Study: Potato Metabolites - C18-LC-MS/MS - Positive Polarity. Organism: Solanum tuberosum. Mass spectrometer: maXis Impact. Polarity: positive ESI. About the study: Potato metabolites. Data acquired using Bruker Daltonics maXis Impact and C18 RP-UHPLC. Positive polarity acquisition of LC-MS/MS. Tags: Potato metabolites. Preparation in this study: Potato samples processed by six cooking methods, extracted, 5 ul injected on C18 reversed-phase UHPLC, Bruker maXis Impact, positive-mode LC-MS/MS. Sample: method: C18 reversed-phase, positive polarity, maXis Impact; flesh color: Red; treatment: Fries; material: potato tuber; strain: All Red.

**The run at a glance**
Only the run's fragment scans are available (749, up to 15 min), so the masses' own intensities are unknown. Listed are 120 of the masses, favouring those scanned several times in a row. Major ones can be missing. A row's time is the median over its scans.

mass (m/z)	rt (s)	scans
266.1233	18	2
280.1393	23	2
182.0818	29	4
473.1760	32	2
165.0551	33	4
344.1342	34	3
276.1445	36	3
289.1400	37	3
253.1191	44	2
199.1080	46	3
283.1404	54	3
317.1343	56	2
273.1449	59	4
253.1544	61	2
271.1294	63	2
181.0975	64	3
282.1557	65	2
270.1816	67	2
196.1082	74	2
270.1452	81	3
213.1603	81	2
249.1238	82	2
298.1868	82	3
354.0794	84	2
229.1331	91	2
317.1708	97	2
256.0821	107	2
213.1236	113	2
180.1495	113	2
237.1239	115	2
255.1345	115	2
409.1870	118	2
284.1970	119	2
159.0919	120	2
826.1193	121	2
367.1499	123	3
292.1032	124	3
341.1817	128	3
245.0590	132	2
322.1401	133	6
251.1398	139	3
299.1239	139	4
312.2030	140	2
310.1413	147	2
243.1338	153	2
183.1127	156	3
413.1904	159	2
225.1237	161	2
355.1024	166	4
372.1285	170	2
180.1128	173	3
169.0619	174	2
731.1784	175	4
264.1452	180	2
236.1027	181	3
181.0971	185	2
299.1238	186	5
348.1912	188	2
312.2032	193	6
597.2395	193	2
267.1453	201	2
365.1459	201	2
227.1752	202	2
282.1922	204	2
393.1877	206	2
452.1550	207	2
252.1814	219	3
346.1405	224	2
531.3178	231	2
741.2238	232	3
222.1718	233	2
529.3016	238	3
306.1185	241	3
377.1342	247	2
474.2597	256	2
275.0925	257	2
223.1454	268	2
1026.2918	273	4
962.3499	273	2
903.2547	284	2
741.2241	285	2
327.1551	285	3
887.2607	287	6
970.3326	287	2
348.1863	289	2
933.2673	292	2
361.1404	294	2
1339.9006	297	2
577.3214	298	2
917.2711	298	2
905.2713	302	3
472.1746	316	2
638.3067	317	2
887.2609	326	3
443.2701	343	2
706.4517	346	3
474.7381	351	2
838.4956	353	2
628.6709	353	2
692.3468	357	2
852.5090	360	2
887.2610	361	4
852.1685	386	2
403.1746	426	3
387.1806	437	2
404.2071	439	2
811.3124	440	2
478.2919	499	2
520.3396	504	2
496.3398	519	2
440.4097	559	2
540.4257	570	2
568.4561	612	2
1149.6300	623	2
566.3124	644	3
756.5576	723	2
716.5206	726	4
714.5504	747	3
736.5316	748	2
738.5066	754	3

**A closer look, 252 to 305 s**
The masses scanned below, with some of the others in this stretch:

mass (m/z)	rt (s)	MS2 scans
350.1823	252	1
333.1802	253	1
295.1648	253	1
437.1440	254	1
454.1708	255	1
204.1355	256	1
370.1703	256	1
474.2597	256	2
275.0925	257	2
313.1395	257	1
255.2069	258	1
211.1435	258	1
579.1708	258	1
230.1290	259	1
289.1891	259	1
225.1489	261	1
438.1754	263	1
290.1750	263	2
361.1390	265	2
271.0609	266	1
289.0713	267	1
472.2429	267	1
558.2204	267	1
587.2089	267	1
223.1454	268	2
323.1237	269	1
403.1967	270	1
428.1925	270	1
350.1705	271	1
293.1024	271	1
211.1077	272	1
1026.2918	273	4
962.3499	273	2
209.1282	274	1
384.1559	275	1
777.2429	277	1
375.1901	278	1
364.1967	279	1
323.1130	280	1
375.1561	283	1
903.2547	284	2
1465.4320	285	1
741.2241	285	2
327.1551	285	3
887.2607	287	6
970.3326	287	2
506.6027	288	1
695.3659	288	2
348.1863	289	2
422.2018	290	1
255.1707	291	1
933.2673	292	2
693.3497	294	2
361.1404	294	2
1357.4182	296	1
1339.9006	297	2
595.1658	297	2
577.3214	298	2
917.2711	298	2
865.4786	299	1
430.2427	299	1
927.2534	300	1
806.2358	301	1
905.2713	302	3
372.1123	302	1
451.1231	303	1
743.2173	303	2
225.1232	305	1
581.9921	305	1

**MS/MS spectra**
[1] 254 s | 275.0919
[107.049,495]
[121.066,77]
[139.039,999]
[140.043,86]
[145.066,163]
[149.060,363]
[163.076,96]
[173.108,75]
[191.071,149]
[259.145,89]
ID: Ion formula probably C15H15O5+. Possibly formed in the source. Confidence 0.71.
Assigned peaks:
m/z 107.049 C7H7O+
m/z 139.039 C7H7O3+
m/z 149.060 C9H9O2+
m/z 163.076 C10H11O2+
m/z 191.071 C11H11O3+ (loss of C4H4O2)

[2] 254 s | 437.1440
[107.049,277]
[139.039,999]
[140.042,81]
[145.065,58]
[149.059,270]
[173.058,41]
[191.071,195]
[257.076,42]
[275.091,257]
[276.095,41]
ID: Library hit: OCC1OC(Oc2cc(O)c3c(c2)OC(c2ccc(O)cc2)C(O)C3)C(O)C(O)C1O; C21H24O10; [M+H]+. Isomers are not excluded.
Assigned peaks:
m/z 107.049 C7H7O+
m/z 139.039 C7H7O3+
m/z 145.065 C10H9O+
m/z 149.059 C9H9O2+
m/z 191.071 C11H11O3+
m/z 275.091 C15H15O5+

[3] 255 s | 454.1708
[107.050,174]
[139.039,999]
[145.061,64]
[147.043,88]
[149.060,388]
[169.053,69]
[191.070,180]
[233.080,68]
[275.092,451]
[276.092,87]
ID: Elutes with scan 2, and together they fit one molecule, C21H24O10, as [M+H]+ there and [M+NH4]+ here. Likely OCC1OC(Oc2cc(O)c3c(c2)OC(c2ccc(O)cc2)C(O)C3)C(O)C(O)C1O or a close isomer (C21H24O10, [M+NH4]+). Confidence 0.87. Likely class: Flavonoids.
Assigned peaks:
m/z 107.050 C7H7O+
m/z 139.039 C7H7O3+
m/z 147.043 C9H7O2+
m/z 149.060 C9H9O2+
m/z 191.070 C11H11O3+
m/z 233.080 C13H13O4+
m/z 275.092 C15H15O5+
Candidates for C21H24O10 [M+NH4]+, with the chance of each:
OCC1OC(Oc2cc(O)c3c(c2)OC(c2ccc(O)cc2)C(O)C3)C(O)C(O)C1O 0.24
O=C(Cc1ccc(O)cc1)Cc1c(O)cc(O)cc1OC1OC(CO)C(O)C(O)C1O 0.04
not listed 0.72

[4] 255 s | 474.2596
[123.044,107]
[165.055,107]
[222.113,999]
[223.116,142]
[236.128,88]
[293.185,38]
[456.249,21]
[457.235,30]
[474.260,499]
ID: Likely Di-dihydrocaffeoyl spermidine, O=C(CCc1ccc(O)c(O)c1)NCCCCNCCCNC(=O)CCc1ccc(O)c(O)c1 (C25H35N3O6, [M+H]+). Confidence 0.80.
Assigned peaks:
m/z 123.044 C7H7O2+ (*Cc1ccc(O)c(O)c1)
m/z 165.055 C9H9O3+ (*C(=O)CCc1ccc(O)c(O)c1)
m/z 222.113 C12H16NO3+ (*CCCNC(=O)CCc1ccc(O)c(O)c1)
m/z 236.128 C13H18NO3+ (*CCCCNC(=O)CCc1ccc(O)c(O)c1)
m/z 474.260 precursor
Candidates for C25H35N3O6 [M+H]+, with the chance of each:
Di-dihydrocaffeoyl spermidine, O=C(CCc1ccc(O)c(O)c1)NCCCCNCCCNC(=O)CCc1ccc(O)c(O)c1 0.80
NCCCCN(CCCNC(=O)CCc1ccc(O)c(O)c1)C(=O)CCc1ccc(O)c(O)c1 0.06
NCCCNCCCCN(C(=O)CCc1ccc(O)c(O)c1)C(=O)CCc1ccc(O)c(O)c1 0.03
NCCCN(CCCCNC(=O)CCc1ccc(O)c(O)c1)C(=O)CCc1ccc(O)c(O)c1 0.03
not listed 0.08

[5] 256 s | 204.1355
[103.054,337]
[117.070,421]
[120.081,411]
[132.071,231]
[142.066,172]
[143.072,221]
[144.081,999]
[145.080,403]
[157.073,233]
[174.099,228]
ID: Ion formula probably C8H18N3O3+. A better scan would help confirm this. Much of the strong signal is not assigned to this ion.

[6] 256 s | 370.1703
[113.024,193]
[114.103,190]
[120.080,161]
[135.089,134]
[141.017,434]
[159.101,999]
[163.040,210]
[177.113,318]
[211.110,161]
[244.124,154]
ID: Low-mass fragments fit 113.024 C5H5O3+.

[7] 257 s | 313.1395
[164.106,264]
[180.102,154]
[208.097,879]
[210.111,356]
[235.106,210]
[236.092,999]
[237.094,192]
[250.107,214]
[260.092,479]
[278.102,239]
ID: C14H21N2O6+; most likely C14H20N2O6 as [M+H]+. No structure assigned. Confidence 0.75.
Assigned peaks:
m/z 164.106 C10H14NO+
m/z 180.102 C10H14NO2+
m/z 208.097 C11H14NO3+
m/z 210.111 C11H16NO3+
m/z 235.106 C12H15N2O3+ (loss of C2H6O3)
m/z 236.092 C12H14NO4+ (loss of C2H7NO2)
m/z 250.107 C13H16NO4+ (loss of CH5NO2)
m/z 260.092 C14H14NO4+ (loss of 2 H2O + NH3)
m/z 278.102 C14H16NO5+ (loss of H2O + NH3)

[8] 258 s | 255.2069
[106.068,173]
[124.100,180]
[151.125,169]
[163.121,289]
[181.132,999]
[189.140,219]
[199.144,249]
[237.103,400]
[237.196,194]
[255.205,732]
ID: Ion formula probably C14H27N2O2+. Much of the strong signal is not assigned to this ion.

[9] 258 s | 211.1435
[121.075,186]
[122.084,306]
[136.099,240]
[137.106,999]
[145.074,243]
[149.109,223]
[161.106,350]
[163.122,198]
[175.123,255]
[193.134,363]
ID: C11H19N2O2+; most likely C11H18N2O2 as [M+H]+. No structure assigned.

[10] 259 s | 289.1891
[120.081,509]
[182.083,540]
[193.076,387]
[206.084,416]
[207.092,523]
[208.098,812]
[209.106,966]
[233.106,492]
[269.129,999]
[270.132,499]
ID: Low-mass fragments fit 120.081 C8H10N+. Commonly read as 120.081 (phenylalanine immonium), though other structures fit.

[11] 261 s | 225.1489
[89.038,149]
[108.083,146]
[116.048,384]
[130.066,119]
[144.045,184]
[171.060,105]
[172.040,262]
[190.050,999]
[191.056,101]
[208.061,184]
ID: Ion formula probably C13H21O3+. The call may need more than this one scan. Much of the strong signal is not assigned to this ion.

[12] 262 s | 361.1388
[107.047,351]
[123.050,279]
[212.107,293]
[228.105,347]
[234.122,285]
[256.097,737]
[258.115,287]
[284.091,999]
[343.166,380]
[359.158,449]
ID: C18H21N2O6+; most likely C18H20N2O6 as [M+H]+. No structure assigned. A better scan would help confirm this. Confidence 0.87.
Assigned peaks:
m/z 212.107 C14H14NO+
m/z 256.097 C15H14NO3+
m/z 284.091 C16H14NO4+ (loss of C2H7NO2)

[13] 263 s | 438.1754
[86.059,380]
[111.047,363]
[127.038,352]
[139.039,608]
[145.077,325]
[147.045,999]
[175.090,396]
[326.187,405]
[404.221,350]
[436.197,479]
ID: Low-mass fragments fit 86.059 C4H8NO+.

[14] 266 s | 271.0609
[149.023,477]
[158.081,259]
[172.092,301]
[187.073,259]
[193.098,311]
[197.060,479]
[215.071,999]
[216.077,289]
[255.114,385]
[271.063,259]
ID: The ion is C15H11O5+. Much of the strong signal is not assigned to this ion.

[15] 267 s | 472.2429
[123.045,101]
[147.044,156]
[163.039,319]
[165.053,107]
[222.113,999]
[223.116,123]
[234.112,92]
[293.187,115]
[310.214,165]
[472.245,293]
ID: [M+H]+ of C25H33N3O6; best candidate, uncertain: O=C(C=Cc1ccc(O)c(O)c1)NCCCCNCCCNC(=O)CCc1ccc(O)c(O)c1. Confidence 0.59.
Assigned peaks:
m/z 123.045 C7H7O2+
m/z 147.044 C9H7O2+
m/z 163.039 C9H7O3+
m/z 165.053 C7H7N3O2+•
m/z 222.113 C12H16NO3+
m/z 234.112 C13H16NO3+
m/z 293.187 C16H25N2O3+
m/z 472.245 precursor
Candidates for C25H33N3O6 [M+H]+, with the chance of each:
O=C(C=Cc1ccc(O)c(O)c1)NCCCCNCCCNC(=O)CCc1ccc(O)c(O)c1 0.59
not listed 0.41

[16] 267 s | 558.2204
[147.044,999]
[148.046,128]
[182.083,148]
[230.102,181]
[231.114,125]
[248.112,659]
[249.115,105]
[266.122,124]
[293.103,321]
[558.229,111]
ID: C25H36NO13+; most likely C25H35NO13 as [M+H]+. No structure assigned. A better scan would help confirm this. Confidence 0.75.
Assigned peaks:
m/z 147.044 C9H7O2+
m/z 230.102 C10H16NO5+
m/z 248.112 C10H18NO6+
m/z 266.122 C10H20NO7+
m/z 293.103 C15H17O6+

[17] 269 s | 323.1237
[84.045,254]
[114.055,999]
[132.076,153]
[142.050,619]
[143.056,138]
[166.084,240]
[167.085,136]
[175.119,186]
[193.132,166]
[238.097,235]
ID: Ion formula probably C15H19N2O6+. Confidence 0.60.
Assigned peaks:
m/z 84.045 C4H6NO+
m/z 114.055 C5H8NO2+
m/z 142.050 C6H8NO3+
m/z 167.085 C13H11+
m/z 193.132 C11H17N2O+

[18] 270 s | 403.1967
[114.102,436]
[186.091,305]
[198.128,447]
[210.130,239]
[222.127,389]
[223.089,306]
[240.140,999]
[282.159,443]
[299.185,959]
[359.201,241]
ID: No confident match or formula.

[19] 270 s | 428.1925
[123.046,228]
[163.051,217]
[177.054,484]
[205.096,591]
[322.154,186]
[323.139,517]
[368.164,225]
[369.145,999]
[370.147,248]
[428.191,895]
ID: No annotation.

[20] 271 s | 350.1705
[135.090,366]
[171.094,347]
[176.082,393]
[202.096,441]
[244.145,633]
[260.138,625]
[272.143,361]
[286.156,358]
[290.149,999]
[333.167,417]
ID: C17H24N3O5+; most likely C17H23N3O5 as [M+H]+. No structure assigned. A better scan would help confirm this. Confidence 0.75.
Assigned peaks:
m/z 135.090 C8H11N2+
m/z 176.082 C9H10N3O+
m/z 244.145 C14H18N3O+
m/z 260.138 C14H18N3O2+ (loss of C3H6O3)
m/z 286.156 C16H20N3O2+ (loss of CH2O2 + H2O)
m/z 290.149 C15H20N3O3+ (loss of C2H4O2)
m/z 333.167 C17H23N3O4+•

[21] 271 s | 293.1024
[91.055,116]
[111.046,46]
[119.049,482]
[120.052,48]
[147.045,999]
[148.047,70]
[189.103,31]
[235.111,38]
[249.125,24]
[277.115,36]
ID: The ion is C15H17O6+. A better scan would help confirm this. Confidence 0.96.
Assigned peaks:
m/z 91.055 C7H7+
m/z 119.049 C8H7O+
m/z 147.045 C9H7O2+
Candidates, with the chance of each:
O=C(C=Cc1ccc(O)cc1)OC1COC2C(O)COC12 as [M+H]+ 0.12
CC1OC(O)C(OC(=O)C=Cc2ccc(O)cc2)C(O)C1O as [M+H-H2O]+ (in silico) 0.06
not listed 0.82

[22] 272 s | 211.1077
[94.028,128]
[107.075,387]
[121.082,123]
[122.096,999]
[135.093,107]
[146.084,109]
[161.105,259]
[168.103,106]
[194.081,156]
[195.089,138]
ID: C10H15N2O3+; most likely C10H14N2O3 as [M+H]+. No structure assigned. Confidence 0.81.
Assigned peaks:
m/z 94.028 C5H4NO+
m/z 122.096 C8H12N+ (loss of C2H3NO3)
m/z 135.093 C8H11N2+ (loss of C2H4O3)
m/z 146.084 C9H10N2+•
m/z 194.081 C10H12NO3+ (loss of NH3)
m/z 195.089 C10H13NO3+•

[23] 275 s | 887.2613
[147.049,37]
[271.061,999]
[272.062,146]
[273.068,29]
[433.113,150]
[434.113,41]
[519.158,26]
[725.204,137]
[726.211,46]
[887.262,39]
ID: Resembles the [M]+ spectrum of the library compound (COc1cc(-c2[o+]c3cccc(OC4OC(CO)C(O)C(O)C4O)c3cc2OC2OC(COC3OC(C)C(OC(=O)C=Cc4ccc(O)cc4)C(O)C3O)C(O)C(O)C2O)cc(O)c1O, m/z 917.2710); the precursor differs by -CH2O. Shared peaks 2, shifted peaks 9. That gives C42H47O21+. The scaffold is a hypothesis.
Assigned peaks:
m/z 271.061 C15H11O5+
m/z 433.113 C21H21O10+
m/z 725.204 C36H37O16+
m/z 887.262 precursor

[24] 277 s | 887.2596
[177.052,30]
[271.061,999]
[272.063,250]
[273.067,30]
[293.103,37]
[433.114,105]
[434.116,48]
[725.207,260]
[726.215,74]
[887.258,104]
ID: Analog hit: a known compound | COc1cc(-c2[o+]c3cccc(OC4OC(CO)C(O)C(O)C4O)c3cc2OC2OC(COC3OC(C)C(OC(=O)C=Cc4ccc(O)cc4)C(O)C3O)C(O)C(O)C2O)cc(O)c1O | [M]+ | delta -30.0106 | -CH2O. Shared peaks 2, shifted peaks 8. That gives C42H47O21+. Treat the relationship as a lead only.
Assigned peaks:
m/z 271.061 C15H11O5+
m/z 293.103 C15H17O6+
m/z 433.114 C21H21O10+
m/z 725.207 C36H37O16+
m/z 887.258 precursor

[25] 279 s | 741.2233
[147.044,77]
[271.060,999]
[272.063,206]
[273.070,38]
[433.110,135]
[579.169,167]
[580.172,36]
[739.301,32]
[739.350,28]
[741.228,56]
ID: The ion is C33H41O19+. Confidence 1.00. Likely class: Flavonoids.
Assigned peaks:
m/z 147.044 C9H7O2+
m/z 271.060 C15H11O5+
m/z 433.110 C21H21O10+
m/z 579.169 C27H31O14+
m/z 741.228 precursor
Candidates, with the chance of each:
Pelargonidin 3-robinobioside-5-glucoside, CC1OC(OCC2OC(Oc3cc4c(OC5OC(CO)C(O)C(O)C5O)cc(O)cc4[o+]c3-c3ccc(O)cc3)C(O)C(O)C2O)C(O)C(O)C1O as [M]+ 0.15
CC1OC(OC2C(Oc3cc(O)c4c(=O)cc(-c5ccc(OC6OC(CO)C(O)C(O)C6O)cc5)oc4c3)OC(CO)C(O)C2O)C(O)C(O)C1O as [M+H]+ 0.06
CC1OC(OCC2OC(Oc3cc4c(O)cc(OC5OC(CO)C(O)C(O)C5O)cc4[o+]c3-c3ccc(O)cc3)C(O)C(O)C2O)C(O)C(O)C1O as [M]+ 0.03
not listed 0.76

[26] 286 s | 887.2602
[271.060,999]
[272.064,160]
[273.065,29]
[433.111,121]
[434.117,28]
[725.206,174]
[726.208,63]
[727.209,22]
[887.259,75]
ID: C42H47O21+; most likely C42H47O21 as [M]+. No structure assigned. Confidence 0.92.
Assigned peaks:
m/z 271.060 C15H11O5+
m/z 433.111 C21H21O10+
m/z 725.206 C36H37O16+
m/z 887.259 precursor
Candidates for C42H47O21 [M]+, with the chance of each:
Pelargonidin 3-(4'''-p-coumarylrutinoside)-5-glucoside, CC1OC(OCC2OC(Oc3cc4c(OC5OC(CO)C(O)C(O)C5O)cc(O)cc4[o+]c3-c3ccc(O)cc3)C(O)C(O)C2O)C(O)C(O)C1OC(=O)C=Cc1ccc(O)cc1 0.46
not listed 0.54

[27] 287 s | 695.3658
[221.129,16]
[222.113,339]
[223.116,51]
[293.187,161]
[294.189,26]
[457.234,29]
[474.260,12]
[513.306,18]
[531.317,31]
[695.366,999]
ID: C37H51N4O9+; most likely C37H50N4O9 as [M+H]+. No structure assigned. Confidence 0.99. Likely class: Phenols.
Assigned peaks:
m/z 221.129 C12H17N2O2+
m/z 222.113 C12H16NO3+
m/z 293.187 C16H25N2O3+
m/z 457.234 C25H33N2O6+
m/z 531.317 C28H43N4O6+
m/z 695.366 precursor
Candidates for C37H50N4O9 [M+H]+, with the chance of each:
NCCCN(CCCCN(CCCNC(=O)CCc1ccc(O)c(O)c1)C(=O)CCc1ccc(O)c(O)c1)C(=O)CCc1ccc(O)c(O)c1 0.19
O=C(CCc1ccc(O)c(O)c1)NCCCNCCCCN(CCCNC(=O)CCc1ccc(O)c(O)c1)C(=O)CCc1ccc(O)c(O)c1 (in silico) 0.19
not listed 0.62

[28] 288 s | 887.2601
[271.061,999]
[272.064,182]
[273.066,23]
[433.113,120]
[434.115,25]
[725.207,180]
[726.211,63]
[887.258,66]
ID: C42H47O21+; most likely C42H47O21 as [M]+. No structure assigned. Confidence 0.92.
Assigned peaks:
m/z 271.061 C15H11O5+
m/z 433.113 C21H21O10+
m/z 725.207 C36H37O16+
m/z 887.258 precursor
Candidates for C42H47O21 [M]+, with the chance of each:
Pelargonidin 3-(4'''-p-coumarylrutinoside)-5-glucoside, CC1OC(OCC2OC(Oc3cc4c(OC5OC(CO)C(O)C(O)C5O)cc(O)cc4[o+]c3-c3ccc(O)cc3)C(O)C(O)C2O)C(O)C(O)C1OC(=O)C=Cc1ccc(O)cc1 0.46
not listed 0.54

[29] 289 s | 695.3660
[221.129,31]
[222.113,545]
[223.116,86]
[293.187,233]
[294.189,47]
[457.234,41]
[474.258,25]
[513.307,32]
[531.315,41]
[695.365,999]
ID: C37H51N4O9+; most likely C37H50N4O9 as [M+H]+. No structure assigned. Confidence 0.99. Likely class: Phenols.
Assigned peaks:
m/z 221.129 C12H17N2O2+
m/z 222.113 C12H16NO3+
m/z 293.187 C16H25N2O3+
m/z 457.234 C25H33N2O6+
m/z 474.258 C25H36N3O6+
m/z 695.365 precursor
Candidates for C37H50N4O9 [M+H]+, with the chance of each:
NCCCN(CCCCN(CCCNC(=O)CCc1ccc(O)c(O)c1)C(=O)CCc1ccc(O)c(O)c1)C(=O)CCc1ccc(O)c(O)c1 0.19
O=C(CCc1ccc(O)c(O)c1)NCCCNCCCCN(CCCNC(=O)CCc1ccc(O)c(O)c1)C(=O)CCc1ccc(O)c(O)c1 (in silico) 0.19
not listed 0.62

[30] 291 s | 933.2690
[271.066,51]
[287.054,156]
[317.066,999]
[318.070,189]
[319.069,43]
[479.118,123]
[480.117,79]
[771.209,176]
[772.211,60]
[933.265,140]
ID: [M]+ of C43H49O23. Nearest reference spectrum Petunidin-3-coumaroyl rutinoside-5-glucoside, COc1cc(-c2[o+]c3cc(O)cc(OC4OC(CO)C(O)C(O)C4O)c3cc2OC2OC(COC3OC(C)C(OC(=O)C=Cc4ccc(O)cc4)C(O)C3O)C(O)C(O)C2O)cc(O)c1O; the fit is partial, so an isomer is as likely. Class: Phenylpropanoids and polyketides / Flavonoids.
Assigned peaks:
m/z 317.066 C16H13O7+
m/z 479.118 C22H23O12+
m/z 771.209 C37H39O18+
m/z 933.265 precursor

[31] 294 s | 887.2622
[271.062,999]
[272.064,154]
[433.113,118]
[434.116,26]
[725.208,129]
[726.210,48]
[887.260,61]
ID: C42H47O21+; most likely C42H47O21 as [M]+. No structure assigned. Confidence 0.92.
Assigned peaks:
m/z 271.062 C15H11O5+
m/z 433.113 C21H21O10+
m/z 725.208 C36H37O16+
m/z 887.260 precursor
Candidates for C42H47O21 [M]+, with the chance of each:
Pelargonidin 3-(4'''-p-coumarylrutinoside)-5-glucoside, CC1OC(OCC2OC(Oc3cc4c(OC5OC(CO)C(O)C(O)C5O)cc(O)cc4[o+]c3-c3ccc(O)cc3)C(O)C(O)C2O)C(O)C(O)C1OC(=O)C=Cc1ccc(O)cc1 0.46
not listed 0.54

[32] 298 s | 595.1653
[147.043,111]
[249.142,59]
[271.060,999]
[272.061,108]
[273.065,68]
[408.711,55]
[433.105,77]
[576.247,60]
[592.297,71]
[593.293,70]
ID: The ion is C27H31O15+. Confidence 0.99. Likely class: Flavonoids.
Assigned peaks:
m/z 147.043 C9H7O2+
m/z 271.060 C15H11O5+

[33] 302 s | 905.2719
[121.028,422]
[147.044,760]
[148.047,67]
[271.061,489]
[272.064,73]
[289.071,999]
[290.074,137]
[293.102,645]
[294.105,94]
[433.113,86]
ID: C42H49O22+; most likely C42H48O22 as [M+H]+. No structure assigned. Confidence 0.93.
Assigned peaks:
m/z 121.028 C7H5O2+
m/z 147.044 C9H7O2+
m/z 271.061 C15H11O5+
m/z 289.071 C15H13O6+
m/z 293.102 C15H17O6+
m/z 433.113 C21H21O10+
Candidates for C42H48O22 [M+H]+, with the chance of each:
CC1OC(OCC2OC(OC3=C(c4ccc(O)c(O)c4)OC4=CC(O)C=C(OC5OC(CO)C(O)C(O)C5O)C4=C3)C(O)C(O)C2O)C(O)C(O)C1OC(=O)C=Cc1ccc(O)cc1 (in silico) 0.13
not listed 0.87

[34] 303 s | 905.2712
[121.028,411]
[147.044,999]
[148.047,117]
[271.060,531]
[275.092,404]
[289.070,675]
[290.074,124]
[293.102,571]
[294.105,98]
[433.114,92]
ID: C42H49O22+; most likely C42H48O22 as [M+H]+. No structure assigned. Confidence 0.93.
Assigned peaks:
m/z 121.028 C7H5O2+
m/z 147.044 C9H7O2+
m/z 271.060 C15H11O5+
m/z 275.092 C15H15O5+
m/z 289.070 C15H13O6+
m/z 293.102 C15H17O6+
m/z 433.114 C21H21O10+
Candidates for C42H48O22 [M+H]+, with the chance of each:
CC1OC(OCC2OC(OC3=C(c4ccc(O)c(O)c4)OC4=CC(O)C=C(OC5OC(CO)C(O)C(O)C5O)C4=C3)C(O)C(O)C2O)C(O)C(O)C1OC(=O)C=Cc1ccc(O)cc1 (in silico) 0.13
not listed 0.87

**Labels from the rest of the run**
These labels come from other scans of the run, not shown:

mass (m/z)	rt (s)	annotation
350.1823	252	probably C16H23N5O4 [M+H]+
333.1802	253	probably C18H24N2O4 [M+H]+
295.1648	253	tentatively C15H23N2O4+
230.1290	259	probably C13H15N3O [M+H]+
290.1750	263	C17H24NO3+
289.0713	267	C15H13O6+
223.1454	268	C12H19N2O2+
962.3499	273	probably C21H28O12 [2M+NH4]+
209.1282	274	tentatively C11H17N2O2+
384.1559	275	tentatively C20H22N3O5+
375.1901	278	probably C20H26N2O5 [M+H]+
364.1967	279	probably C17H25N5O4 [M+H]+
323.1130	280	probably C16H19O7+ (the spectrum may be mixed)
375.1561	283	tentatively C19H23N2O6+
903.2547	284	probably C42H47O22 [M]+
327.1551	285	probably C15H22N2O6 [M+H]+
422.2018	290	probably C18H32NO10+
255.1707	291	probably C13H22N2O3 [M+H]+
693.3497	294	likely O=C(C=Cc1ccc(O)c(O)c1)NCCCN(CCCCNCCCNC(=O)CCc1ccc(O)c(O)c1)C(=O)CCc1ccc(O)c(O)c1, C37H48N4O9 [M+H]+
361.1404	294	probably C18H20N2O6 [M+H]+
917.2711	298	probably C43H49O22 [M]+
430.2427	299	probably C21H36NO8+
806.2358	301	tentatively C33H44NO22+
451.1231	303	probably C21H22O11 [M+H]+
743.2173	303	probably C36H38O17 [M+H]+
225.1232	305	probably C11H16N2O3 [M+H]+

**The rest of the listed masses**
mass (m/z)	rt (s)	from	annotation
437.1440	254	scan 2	putatively OCC1OC(Oc2cc(O)c3c(c2)OC(c2ccc(O)cc2)C(O)C3)C(O)C(O)C1O or an isomer, C21H24O10 [M+H]+
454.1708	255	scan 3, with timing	probably [M+NH4]+ of the molecule that gives 437.1440 (C21H24O10)
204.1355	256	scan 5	tentatively C8H18N3O3+ (the spectrum may be mixed)
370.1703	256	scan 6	unlabelled
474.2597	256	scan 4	likely Di-dihydrocaffeoyl spermidine, C25H35N3O6 [M+H]+
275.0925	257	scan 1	tentatively C15H15O5+
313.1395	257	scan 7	probably C14H20N2O6 [M+H]+
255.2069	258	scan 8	tentatively C14H27N2O2+ (the spectrum may be mixed)
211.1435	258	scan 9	probably C11H18N2O2 [M+H]+
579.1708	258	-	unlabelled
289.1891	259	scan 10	unlabelled
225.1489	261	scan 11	tentatively C13H21O3+ (the spectrum may be mixed)
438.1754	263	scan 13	unlabelled
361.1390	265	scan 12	probably C18H20N2O6 [M+H]+
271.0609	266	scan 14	probably C15H11O5+ (the spectrum may be mixed)
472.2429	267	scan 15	tentatively O=C(C=Cc1ccc(O)c(O)c1)NCCCCNCCCNC(=O)CCc1ccc(O)c(O)c1, C25H33N3O6 [M+H]+
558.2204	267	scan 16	probably C25H35NO13 [M+H]+
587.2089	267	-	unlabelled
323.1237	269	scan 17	tentatively C15H19N2O6+
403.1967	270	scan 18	unlabelled
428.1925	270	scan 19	unlabelled
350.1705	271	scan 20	probably C17H23N3O5 [M+H]+
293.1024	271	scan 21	probably C15H17O6+
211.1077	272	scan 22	probably C10H14N2O3 [M+H]+
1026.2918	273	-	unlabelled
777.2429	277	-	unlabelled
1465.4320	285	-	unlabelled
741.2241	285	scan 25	C33H41O19+
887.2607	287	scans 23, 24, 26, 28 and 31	probably C42H47O21 [M]+
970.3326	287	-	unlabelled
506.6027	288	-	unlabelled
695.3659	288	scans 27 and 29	probably C37H50N4O9 [M+H]+
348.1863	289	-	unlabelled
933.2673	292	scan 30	tentatively Petunidin-3-coumaroyl rutinoside-5-glucoside or an isomer, C43H49O23 [M]+
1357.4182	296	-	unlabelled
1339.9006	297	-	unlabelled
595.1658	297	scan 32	C27H31O15+
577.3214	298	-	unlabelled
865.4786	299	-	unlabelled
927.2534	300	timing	probably [M+Na]+ of the molecule that gives 905.2713 (C42H48O22)
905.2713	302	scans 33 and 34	probably C42H48O22 [M+H]+
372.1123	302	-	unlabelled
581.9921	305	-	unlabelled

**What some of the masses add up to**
- At 254 s, 2 masses probably come from one molecule, putatively OCC1OC(Oc2cc(O)c3c(c2)OC(c2ccc(O)cc2)C(O)C3)C(O)C(O)C1O or an isomer (C21H24O10): 437.1440 [M+H]+ and 454.1708 [M+NH4]+.
- At 302 s, 2 masses probably come from one molecule, C42H48O22: 905.2713 [M+H]+ and 927.2534 [M+Na]+.